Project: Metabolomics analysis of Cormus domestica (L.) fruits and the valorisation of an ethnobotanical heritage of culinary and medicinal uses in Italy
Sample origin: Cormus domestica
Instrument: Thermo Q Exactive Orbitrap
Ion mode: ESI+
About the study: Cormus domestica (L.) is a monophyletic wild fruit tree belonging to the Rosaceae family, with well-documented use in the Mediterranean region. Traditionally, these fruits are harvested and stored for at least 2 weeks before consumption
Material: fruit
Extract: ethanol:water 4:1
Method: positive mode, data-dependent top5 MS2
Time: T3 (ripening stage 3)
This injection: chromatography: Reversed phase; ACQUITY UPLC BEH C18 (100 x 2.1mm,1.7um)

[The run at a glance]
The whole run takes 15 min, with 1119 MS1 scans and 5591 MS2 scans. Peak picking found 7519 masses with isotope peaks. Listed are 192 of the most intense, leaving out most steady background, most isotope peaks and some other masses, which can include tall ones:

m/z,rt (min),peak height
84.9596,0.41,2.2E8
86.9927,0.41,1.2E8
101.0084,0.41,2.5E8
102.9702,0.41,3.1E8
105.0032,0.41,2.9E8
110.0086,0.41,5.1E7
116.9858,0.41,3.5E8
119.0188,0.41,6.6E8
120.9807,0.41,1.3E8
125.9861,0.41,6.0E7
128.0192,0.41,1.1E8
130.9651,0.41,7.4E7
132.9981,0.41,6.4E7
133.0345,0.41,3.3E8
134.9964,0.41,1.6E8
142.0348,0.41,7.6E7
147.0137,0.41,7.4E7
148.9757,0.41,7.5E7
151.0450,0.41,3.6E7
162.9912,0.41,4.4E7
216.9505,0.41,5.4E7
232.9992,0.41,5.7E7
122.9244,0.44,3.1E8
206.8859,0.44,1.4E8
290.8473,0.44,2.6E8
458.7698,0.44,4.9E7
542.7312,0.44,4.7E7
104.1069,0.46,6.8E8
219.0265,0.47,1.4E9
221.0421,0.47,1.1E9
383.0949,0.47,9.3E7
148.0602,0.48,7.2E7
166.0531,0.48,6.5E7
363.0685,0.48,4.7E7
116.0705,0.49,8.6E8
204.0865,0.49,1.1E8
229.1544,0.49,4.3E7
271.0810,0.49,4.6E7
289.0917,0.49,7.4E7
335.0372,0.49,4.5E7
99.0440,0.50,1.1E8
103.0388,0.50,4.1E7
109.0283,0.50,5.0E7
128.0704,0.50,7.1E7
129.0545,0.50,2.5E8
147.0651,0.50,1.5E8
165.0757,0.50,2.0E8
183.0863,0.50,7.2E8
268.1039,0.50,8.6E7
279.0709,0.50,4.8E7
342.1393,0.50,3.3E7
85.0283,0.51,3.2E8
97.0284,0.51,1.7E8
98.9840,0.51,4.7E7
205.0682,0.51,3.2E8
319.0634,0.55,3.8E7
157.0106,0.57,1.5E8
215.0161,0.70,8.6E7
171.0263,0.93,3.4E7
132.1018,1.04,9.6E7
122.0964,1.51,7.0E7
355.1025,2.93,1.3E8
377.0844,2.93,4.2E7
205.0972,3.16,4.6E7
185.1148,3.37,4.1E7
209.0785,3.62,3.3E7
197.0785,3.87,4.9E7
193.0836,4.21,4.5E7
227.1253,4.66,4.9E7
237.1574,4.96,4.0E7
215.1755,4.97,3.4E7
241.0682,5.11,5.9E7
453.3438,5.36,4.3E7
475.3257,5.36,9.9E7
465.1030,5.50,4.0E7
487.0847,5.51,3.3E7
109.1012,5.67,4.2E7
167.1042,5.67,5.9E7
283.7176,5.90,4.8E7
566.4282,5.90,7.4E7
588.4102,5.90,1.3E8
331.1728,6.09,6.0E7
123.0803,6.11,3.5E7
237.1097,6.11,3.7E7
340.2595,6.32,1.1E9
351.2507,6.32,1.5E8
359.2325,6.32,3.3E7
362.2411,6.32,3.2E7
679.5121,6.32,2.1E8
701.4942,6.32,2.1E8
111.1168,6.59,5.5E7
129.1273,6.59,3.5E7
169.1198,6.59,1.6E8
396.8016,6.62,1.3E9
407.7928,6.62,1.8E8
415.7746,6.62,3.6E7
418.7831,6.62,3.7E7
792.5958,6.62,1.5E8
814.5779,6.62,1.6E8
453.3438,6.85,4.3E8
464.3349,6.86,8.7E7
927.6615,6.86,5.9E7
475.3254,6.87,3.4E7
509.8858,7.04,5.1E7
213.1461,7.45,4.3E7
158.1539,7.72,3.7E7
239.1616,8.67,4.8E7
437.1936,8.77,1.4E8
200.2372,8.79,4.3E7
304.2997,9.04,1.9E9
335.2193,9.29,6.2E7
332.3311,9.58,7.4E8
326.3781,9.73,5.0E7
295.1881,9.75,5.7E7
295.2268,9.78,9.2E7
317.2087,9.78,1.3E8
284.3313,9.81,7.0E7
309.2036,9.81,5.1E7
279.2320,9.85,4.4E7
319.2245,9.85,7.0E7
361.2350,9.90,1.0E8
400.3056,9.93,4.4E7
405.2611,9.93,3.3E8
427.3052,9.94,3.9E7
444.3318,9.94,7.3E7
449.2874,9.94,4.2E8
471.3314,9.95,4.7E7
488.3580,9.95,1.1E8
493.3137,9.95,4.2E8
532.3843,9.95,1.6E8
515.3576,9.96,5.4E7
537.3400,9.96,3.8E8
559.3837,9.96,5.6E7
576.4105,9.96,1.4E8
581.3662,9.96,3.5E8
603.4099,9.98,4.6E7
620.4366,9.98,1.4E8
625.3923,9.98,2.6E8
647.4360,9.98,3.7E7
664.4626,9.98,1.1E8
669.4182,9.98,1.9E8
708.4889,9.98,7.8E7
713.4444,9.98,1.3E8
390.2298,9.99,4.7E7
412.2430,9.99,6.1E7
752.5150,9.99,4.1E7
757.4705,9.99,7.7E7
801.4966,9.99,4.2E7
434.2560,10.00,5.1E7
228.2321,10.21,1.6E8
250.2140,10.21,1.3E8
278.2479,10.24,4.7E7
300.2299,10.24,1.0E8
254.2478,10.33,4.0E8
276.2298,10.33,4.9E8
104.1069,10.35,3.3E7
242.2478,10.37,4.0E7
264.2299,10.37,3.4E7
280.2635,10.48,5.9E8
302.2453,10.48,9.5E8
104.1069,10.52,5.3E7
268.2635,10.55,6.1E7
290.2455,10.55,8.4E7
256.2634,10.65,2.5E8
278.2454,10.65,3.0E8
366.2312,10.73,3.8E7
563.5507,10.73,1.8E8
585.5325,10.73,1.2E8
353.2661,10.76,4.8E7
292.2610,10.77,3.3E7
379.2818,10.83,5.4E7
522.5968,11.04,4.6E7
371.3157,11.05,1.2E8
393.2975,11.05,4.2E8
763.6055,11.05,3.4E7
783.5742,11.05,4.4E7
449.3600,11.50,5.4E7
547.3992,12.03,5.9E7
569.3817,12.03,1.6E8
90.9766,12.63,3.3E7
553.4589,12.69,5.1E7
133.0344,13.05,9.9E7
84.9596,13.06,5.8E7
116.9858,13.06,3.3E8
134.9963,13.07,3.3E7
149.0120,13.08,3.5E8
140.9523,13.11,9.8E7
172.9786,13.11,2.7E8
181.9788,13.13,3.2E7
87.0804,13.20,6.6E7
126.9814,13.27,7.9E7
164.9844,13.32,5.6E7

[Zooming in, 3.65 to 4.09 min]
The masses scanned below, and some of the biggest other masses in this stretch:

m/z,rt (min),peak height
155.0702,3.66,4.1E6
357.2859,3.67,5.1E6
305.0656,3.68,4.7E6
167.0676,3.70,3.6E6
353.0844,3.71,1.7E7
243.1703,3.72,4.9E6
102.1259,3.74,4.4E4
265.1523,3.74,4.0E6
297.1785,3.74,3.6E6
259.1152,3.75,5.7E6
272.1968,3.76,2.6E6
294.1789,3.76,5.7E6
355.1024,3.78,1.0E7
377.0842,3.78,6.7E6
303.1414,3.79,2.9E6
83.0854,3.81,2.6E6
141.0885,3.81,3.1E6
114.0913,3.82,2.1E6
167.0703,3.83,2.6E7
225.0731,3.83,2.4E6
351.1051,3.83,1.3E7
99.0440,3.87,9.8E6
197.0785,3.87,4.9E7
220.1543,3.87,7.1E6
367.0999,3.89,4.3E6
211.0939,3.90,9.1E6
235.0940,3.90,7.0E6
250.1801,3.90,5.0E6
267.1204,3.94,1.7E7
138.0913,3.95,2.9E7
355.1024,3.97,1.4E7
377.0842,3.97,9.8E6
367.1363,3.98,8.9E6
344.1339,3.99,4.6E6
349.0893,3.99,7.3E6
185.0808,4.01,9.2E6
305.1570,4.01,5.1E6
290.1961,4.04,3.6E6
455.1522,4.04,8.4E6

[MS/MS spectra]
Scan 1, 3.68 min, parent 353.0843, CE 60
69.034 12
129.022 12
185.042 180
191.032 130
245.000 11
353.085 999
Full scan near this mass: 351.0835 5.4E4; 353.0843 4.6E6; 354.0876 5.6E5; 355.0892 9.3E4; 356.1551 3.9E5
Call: Ion formula probably C14H18NaO9+. Confidence 0.88.
Chance of each structure for C14H18O9 [M+Na]+: 2-Hydroxy-3-methoxybenzoic acid glucose ester, COc1cccc(C(=O)OC2OC(CO)C(O)C(O)C2O)c1O: 27%; O=C(O)c1c(O)cccc1COC1OC(CO)C(O)C(O)C1O: 4%; Cc1c(O)cc(C(=O)OC2OC(CO)C(O)C(O)C2O)cc1O: 4%; none of these: 65%
Peak assignments: 69.034: C4H5O+; 185.042: C6H10NaO5+; 191.032: C8H8NaO4+; 353.085: C14H18NaO9+ precursor

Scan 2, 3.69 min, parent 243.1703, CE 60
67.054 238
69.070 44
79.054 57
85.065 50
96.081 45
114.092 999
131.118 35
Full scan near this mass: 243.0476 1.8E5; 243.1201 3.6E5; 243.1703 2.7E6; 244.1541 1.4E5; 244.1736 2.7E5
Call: C12H23N2O3+; most likely C12H22N2O3 as [M+H]+. No structure assigned. Confidence 0.87. Likely class: Fatty Acyls.
Peak assignments: 67.054: C5H7+; 69.070: C5H9+; 79.054: C6H7+; 85.065: C5H9O+; 96.081: C6H10N+; 114.092: C6H12NO+

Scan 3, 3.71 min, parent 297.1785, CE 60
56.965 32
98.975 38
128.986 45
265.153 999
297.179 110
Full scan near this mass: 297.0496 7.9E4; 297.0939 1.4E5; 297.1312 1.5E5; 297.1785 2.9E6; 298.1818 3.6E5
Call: Losses from the precursor: CH4O to 265.153. Formula candidates: C13H26N2NaO4+ 0.13. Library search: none.

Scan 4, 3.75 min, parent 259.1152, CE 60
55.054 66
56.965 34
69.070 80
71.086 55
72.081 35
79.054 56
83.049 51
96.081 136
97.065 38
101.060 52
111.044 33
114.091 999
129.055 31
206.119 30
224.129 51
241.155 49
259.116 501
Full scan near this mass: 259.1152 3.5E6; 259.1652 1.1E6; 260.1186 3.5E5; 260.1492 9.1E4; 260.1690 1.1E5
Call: Low-mass fragments fit 114.091 C6H12NO+, 101.060 C5H9O2+, 96.081 C6H10N+, 83.049 C5H7O+, 79.054 C6H7+, 71.086 C5H11+, 69.070 C5H9+, 55.054 C4H7+. No formula scored well. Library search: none.

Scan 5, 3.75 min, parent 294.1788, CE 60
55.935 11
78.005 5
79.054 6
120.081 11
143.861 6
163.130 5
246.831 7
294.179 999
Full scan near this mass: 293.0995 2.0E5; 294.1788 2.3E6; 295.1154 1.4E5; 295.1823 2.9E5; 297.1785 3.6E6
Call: The ion is C13H25N3NaO3+. Another ion of the same compound would help confirm this.

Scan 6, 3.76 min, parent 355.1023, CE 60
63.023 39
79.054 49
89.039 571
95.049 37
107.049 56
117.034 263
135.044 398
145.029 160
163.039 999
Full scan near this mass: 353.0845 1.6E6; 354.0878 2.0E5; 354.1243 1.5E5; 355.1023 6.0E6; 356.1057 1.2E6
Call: Chlorogenic Acid, C16H18O9, [M+H]+, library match (level 2). SMILES C1C(O)C(O)C(OC(=O)C=Cc2ccc(O)c(O)c2)CC1(O)C(=O)O The spectrum does not separate it from Cryptochlorogenic acid (O=C(C=Cc1ccc(O)c(O)c1)OC1C(O)CC(O)(C(=O)O)CC1O). (Organooxygen compounds).
Peak assignments: 63.023: C5H3+; 79.054: C6H7+; 89.039: C7H5+; 95.049: C6H7O+; 107.049: C7H7O+; 117.034: C8H5O+; 135.044: C8H7O2+; 145.029: C9H5O2+; 163.039: C9H7O3+

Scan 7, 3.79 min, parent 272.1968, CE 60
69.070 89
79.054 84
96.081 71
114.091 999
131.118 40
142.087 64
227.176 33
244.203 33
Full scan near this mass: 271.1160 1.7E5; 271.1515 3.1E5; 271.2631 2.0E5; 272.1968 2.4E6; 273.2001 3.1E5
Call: C13H26N3O3+; most likely C13H25N3O3 as [M+H]+. No structure assigned. Confidence 0.76.
Chance of each structure for C13H25N3O3 [M+H]+: NC(=O)CCCCCNC(=O)CCCCCNC=O (in silico): 12%; none of these: 88%
Peak assignments: 69.070: C5H9+; 79.054: C6H7+; 96.081: C6H10N+; 114.091: C6H12NO+; 142.087: C7H12NO2+

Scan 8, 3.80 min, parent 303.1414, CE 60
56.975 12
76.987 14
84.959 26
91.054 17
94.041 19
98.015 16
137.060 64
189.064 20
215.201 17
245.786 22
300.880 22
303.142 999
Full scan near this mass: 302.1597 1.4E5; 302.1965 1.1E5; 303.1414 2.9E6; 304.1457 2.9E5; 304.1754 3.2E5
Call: Low-mass fragments fit 137.060 C8H9O2+, 91.054 C7H7+. No formula scored well. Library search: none.

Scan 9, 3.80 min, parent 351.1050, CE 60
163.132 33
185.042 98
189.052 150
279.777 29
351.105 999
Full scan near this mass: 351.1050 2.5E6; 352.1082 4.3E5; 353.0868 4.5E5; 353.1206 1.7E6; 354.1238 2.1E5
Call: C15H20NaO8+; most likely C15H20O8 as [M+Na]+. No structure assigned. Confidence 0.84. Likely class: Organooxygen compounds.
Chance of each structure for C15H20O8 [M+Na]+: CC(=O)c1c(C)cc(OC2OC(CO)C(O)C(O)C2O)cc1O: 9%; Dihydromelilotoside, O=C(O)CCc1ccccc1OC1OC(CO)C(O)C(O)C1O: 4%; CC(=O)c1cc(OC2OC(CO)C(O)C(O)C2O)cc(O)c1C: 3%; none of these: 84%
Peak assignments: 185.042: C6H10NaO5+; 189.052: C9H10NaO3+; 351.105: C15H20NaO8+ precursor

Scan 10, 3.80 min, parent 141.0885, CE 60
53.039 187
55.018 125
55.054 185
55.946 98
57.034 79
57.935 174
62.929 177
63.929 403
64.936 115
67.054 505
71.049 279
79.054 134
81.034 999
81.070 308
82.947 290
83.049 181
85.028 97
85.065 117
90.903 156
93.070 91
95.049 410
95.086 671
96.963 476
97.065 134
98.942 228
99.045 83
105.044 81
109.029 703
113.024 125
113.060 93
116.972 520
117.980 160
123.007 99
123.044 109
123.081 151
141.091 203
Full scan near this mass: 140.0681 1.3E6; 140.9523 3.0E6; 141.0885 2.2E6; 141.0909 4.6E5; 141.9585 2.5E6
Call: Ion formula probably C8H13O2+. Confidence 0.87. The spectrum may be mixed.
Peak assignments: 53.039: C4H5+; 55.018: C3H3O+; 55.054: C4H7+; 57.034: C3H5O+; 67.054: C5H7+; 71.049: C4H7O+; 79.054: C6H7+; 81.034: C5H5O+; 81.070: C6H9+; 83.049: C5H7O+; 85.028: C4H5O2+; 85.065: C5H9O+; 93.070: C7H9+; 95.049: C6H7O+; 95.086: C7H11+; 97.065: C6H9O+; 99.045: C5H7O2+; 113.060: C6H9O2+; 123.081: C8H11O+; 141.091: C8H13O2+ precursor

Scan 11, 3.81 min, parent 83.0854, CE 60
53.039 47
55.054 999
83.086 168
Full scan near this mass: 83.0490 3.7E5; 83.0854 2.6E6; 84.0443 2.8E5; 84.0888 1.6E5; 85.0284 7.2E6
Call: The ion is C6H11+. Confidence 0.99.
Peak assignments: 53.039: C4H5+; 55.054: C4H7+; 83.086: C6H11+ precursor

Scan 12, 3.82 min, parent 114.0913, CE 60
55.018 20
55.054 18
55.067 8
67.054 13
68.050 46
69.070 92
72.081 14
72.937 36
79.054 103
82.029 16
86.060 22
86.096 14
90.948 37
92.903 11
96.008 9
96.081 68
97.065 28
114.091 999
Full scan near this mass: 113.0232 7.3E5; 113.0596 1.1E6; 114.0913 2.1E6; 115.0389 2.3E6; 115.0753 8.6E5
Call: The ion is C6H12NO+. Confidence 1.00.
Peak assignments: 55.018: C3H3O+; 55.054: C4H7+; 67.054: C5H7+; 68.050: C4H6N+; 69.070: C5H9+; 72.081: C4H10N+; 79.054: C6H7+; 86.060: C4H8NO+; 86.096: C5H12N+; 96.081: C6H10N+; 97.065: C6H9O+; 114.091: C6H12NO+ precursor

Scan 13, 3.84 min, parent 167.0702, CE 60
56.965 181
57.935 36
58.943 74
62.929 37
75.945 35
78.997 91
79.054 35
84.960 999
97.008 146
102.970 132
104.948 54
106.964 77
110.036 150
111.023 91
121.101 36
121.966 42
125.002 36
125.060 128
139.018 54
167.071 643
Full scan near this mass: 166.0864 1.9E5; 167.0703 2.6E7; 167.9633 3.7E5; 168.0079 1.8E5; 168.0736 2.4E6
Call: C9H11O3+; most likely C9H10O3 as [M+H]+. No structure assigned. Some main peaks are unassigned, so the spectrum may be mixed.

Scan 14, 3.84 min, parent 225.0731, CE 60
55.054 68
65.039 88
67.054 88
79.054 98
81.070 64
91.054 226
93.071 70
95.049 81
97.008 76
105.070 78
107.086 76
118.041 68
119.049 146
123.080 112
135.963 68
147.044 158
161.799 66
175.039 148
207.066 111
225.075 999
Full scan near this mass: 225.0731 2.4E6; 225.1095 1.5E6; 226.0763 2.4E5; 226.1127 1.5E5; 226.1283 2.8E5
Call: The ion is C9H14NaO5+. Another ion of the same compound would help confirm this. Confidence 0.98.
Peak assignments: 55.054: C4H7+; 65.039: C5H5+; 67.054: C5H7+; 79.054: C6H7+; 81.070: C6H9+; 91.054: C7H7+; 93.071: C7H9+; 95.049: C6H7O+; 105.070: C8H9+; 107.086: C8H11+; 118.041: C8H6O+•; 119.049: C8H7O+; 123.080: C8H11O+; 147.044: C9H7O2+; 225.075: C9H14NaO5+ precursor

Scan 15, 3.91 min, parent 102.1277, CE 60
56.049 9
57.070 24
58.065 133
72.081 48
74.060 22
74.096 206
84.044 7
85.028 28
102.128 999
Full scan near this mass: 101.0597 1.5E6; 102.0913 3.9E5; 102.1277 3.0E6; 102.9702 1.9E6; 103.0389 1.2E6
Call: Tentatively Triethylamine, CCN(CC)CC (C6H15N, [M+H]+). Confidence 0.62.
Chance of each structure for C6H15N [M+H]+: Triethylamine, CCN(CC)CC: 62%; none of these: 38%
Peak assignments: 57.070: C4H9+; 58.065: C3H8N+; 72.081: C4H10N+; 74.096: C4H12N+; 102.128: C6H16N+ precursor

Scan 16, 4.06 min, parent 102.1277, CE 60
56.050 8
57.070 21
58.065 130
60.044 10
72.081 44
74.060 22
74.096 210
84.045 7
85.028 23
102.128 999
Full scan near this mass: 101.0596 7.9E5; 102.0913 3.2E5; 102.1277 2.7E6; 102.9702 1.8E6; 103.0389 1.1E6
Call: Tentatively Triethylamine, CCN(CC)CC (C6H15N, [M+H]+). Confidence 0.62. Likely class: Organonitrogen compounds.
Chance of each structure for C6H15N [M+H]+: Triethylamine, CCN(CC)CC: 62%; none of these: 38%
Peak assignments: 57.070: C4H9+; 58.065: C3H8N+; 72.081: C4H10N+; 74.096: C4H12N+; 102.128: C6H16N+ precursor

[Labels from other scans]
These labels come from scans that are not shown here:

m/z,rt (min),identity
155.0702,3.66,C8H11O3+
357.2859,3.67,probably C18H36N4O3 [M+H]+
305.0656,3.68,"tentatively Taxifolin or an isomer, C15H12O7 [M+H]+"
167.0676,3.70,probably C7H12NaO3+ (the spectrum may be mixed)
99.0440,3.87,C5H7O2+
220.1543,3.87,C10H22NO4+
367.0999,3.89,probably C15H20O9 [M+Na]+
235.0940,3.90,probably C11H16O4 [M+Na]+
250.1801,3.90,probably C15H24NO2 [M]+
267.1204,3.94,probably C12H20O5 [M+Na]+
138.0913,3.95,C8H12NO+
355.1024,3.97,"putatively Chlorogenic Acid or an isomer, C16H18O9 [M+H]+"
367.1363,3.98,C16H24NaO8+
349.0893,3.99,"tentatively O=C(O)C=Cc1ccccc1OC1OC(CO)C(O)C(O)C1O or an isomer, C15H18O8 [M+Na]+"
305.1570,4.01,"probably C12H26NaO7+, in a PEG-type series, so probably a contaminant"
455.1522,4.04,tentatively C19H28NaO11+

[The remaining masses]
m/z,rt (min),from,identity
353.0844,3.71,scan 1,tentatively C14H18NaO9+
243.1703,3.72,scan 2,probably C12H22N2O3 [M+H]+
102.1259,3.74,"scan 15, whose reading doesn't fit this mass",not assigned
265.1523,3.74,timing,probably [M+Na]+ of the molecule that gives 243.1703 (C12H22N2O3)
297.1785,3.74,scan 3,not assigned
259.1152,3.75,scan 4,not assigned
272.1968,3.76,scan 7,probably C13H25N3O3 [M+H]+
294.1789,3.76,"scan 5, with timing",probably [M+Na]+ of the molecule that gives 272.1968 (C13H25N3O3)
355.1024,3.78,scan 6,"putatively Chlorogenic Acid or an isomer, C16H18O9 [M+H]+"
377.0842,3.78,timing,probably [M+Na]+ of the molecule that gives 355.1024 (putatively Chlorogenic Acid or an isomer)
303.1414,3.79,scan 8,not assigned
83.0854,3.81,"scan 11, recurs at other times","C6H11+ (perhaps background, or a peak's tail)"
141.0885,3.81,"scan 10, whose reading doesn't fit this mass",not assigned
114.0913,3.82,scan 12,C6H12NO+
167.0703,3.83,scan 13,probably C9H10O3 [M+H]+ (the spectrum may be mixed)
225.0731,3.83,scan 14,probably C9H14NaO5+
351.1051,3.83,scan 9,probably C15H20O8 [M+Na]+
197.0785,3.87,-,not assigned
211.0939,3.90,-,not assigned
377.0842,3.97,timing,probably [M+Na]+ of the molecule that gives 355.1024 (putatively Chlorogenic Acid or an isomer)
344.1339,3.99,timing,probably [M+NH4]+ of the molecule that gives 349.0893 (tentatively O=C(O)C=Cc1ccccc1OC1OC(CO)C(O)C(O)C1O or an isomer)
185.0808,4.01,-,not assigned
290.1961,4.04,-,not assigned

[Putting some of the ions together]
- At 3.72 min, 2 masses probably come from one molecule, C12H22N2O3: 243.1703 [M+H]+ and 265.1523 [M+Na]+.
- At 3.76 min, 2 masses probably come from one molecule, C13H25N3O3: 272.1968 [M+H]+ and 294.1789 [M+Na]+.
- At 3.78 min, 2 masses probably come from one molecule, putatively Chlorogenic Acid or an isomer (C16H18O9): 355.1024 [M+H]+ and 377.0842 [M+Na]+.
- At 3.97 min, 2 masses probably come from one molecule, putatively Chlorogenic Acid or an isomer (C16H18O9): 355.1024 [M+H]+ and 377.0842 [M+Na]+.
- At 3.99 min, 2 masses probably come from one molecule, tentatively O=C(O)C=Cc1ccccc1OC1OC(CO)C(O)C(O)C1O or an isomer (C15H18O8): 349.0893 [M+Na]+ and 344.1339 [M+NH4]+.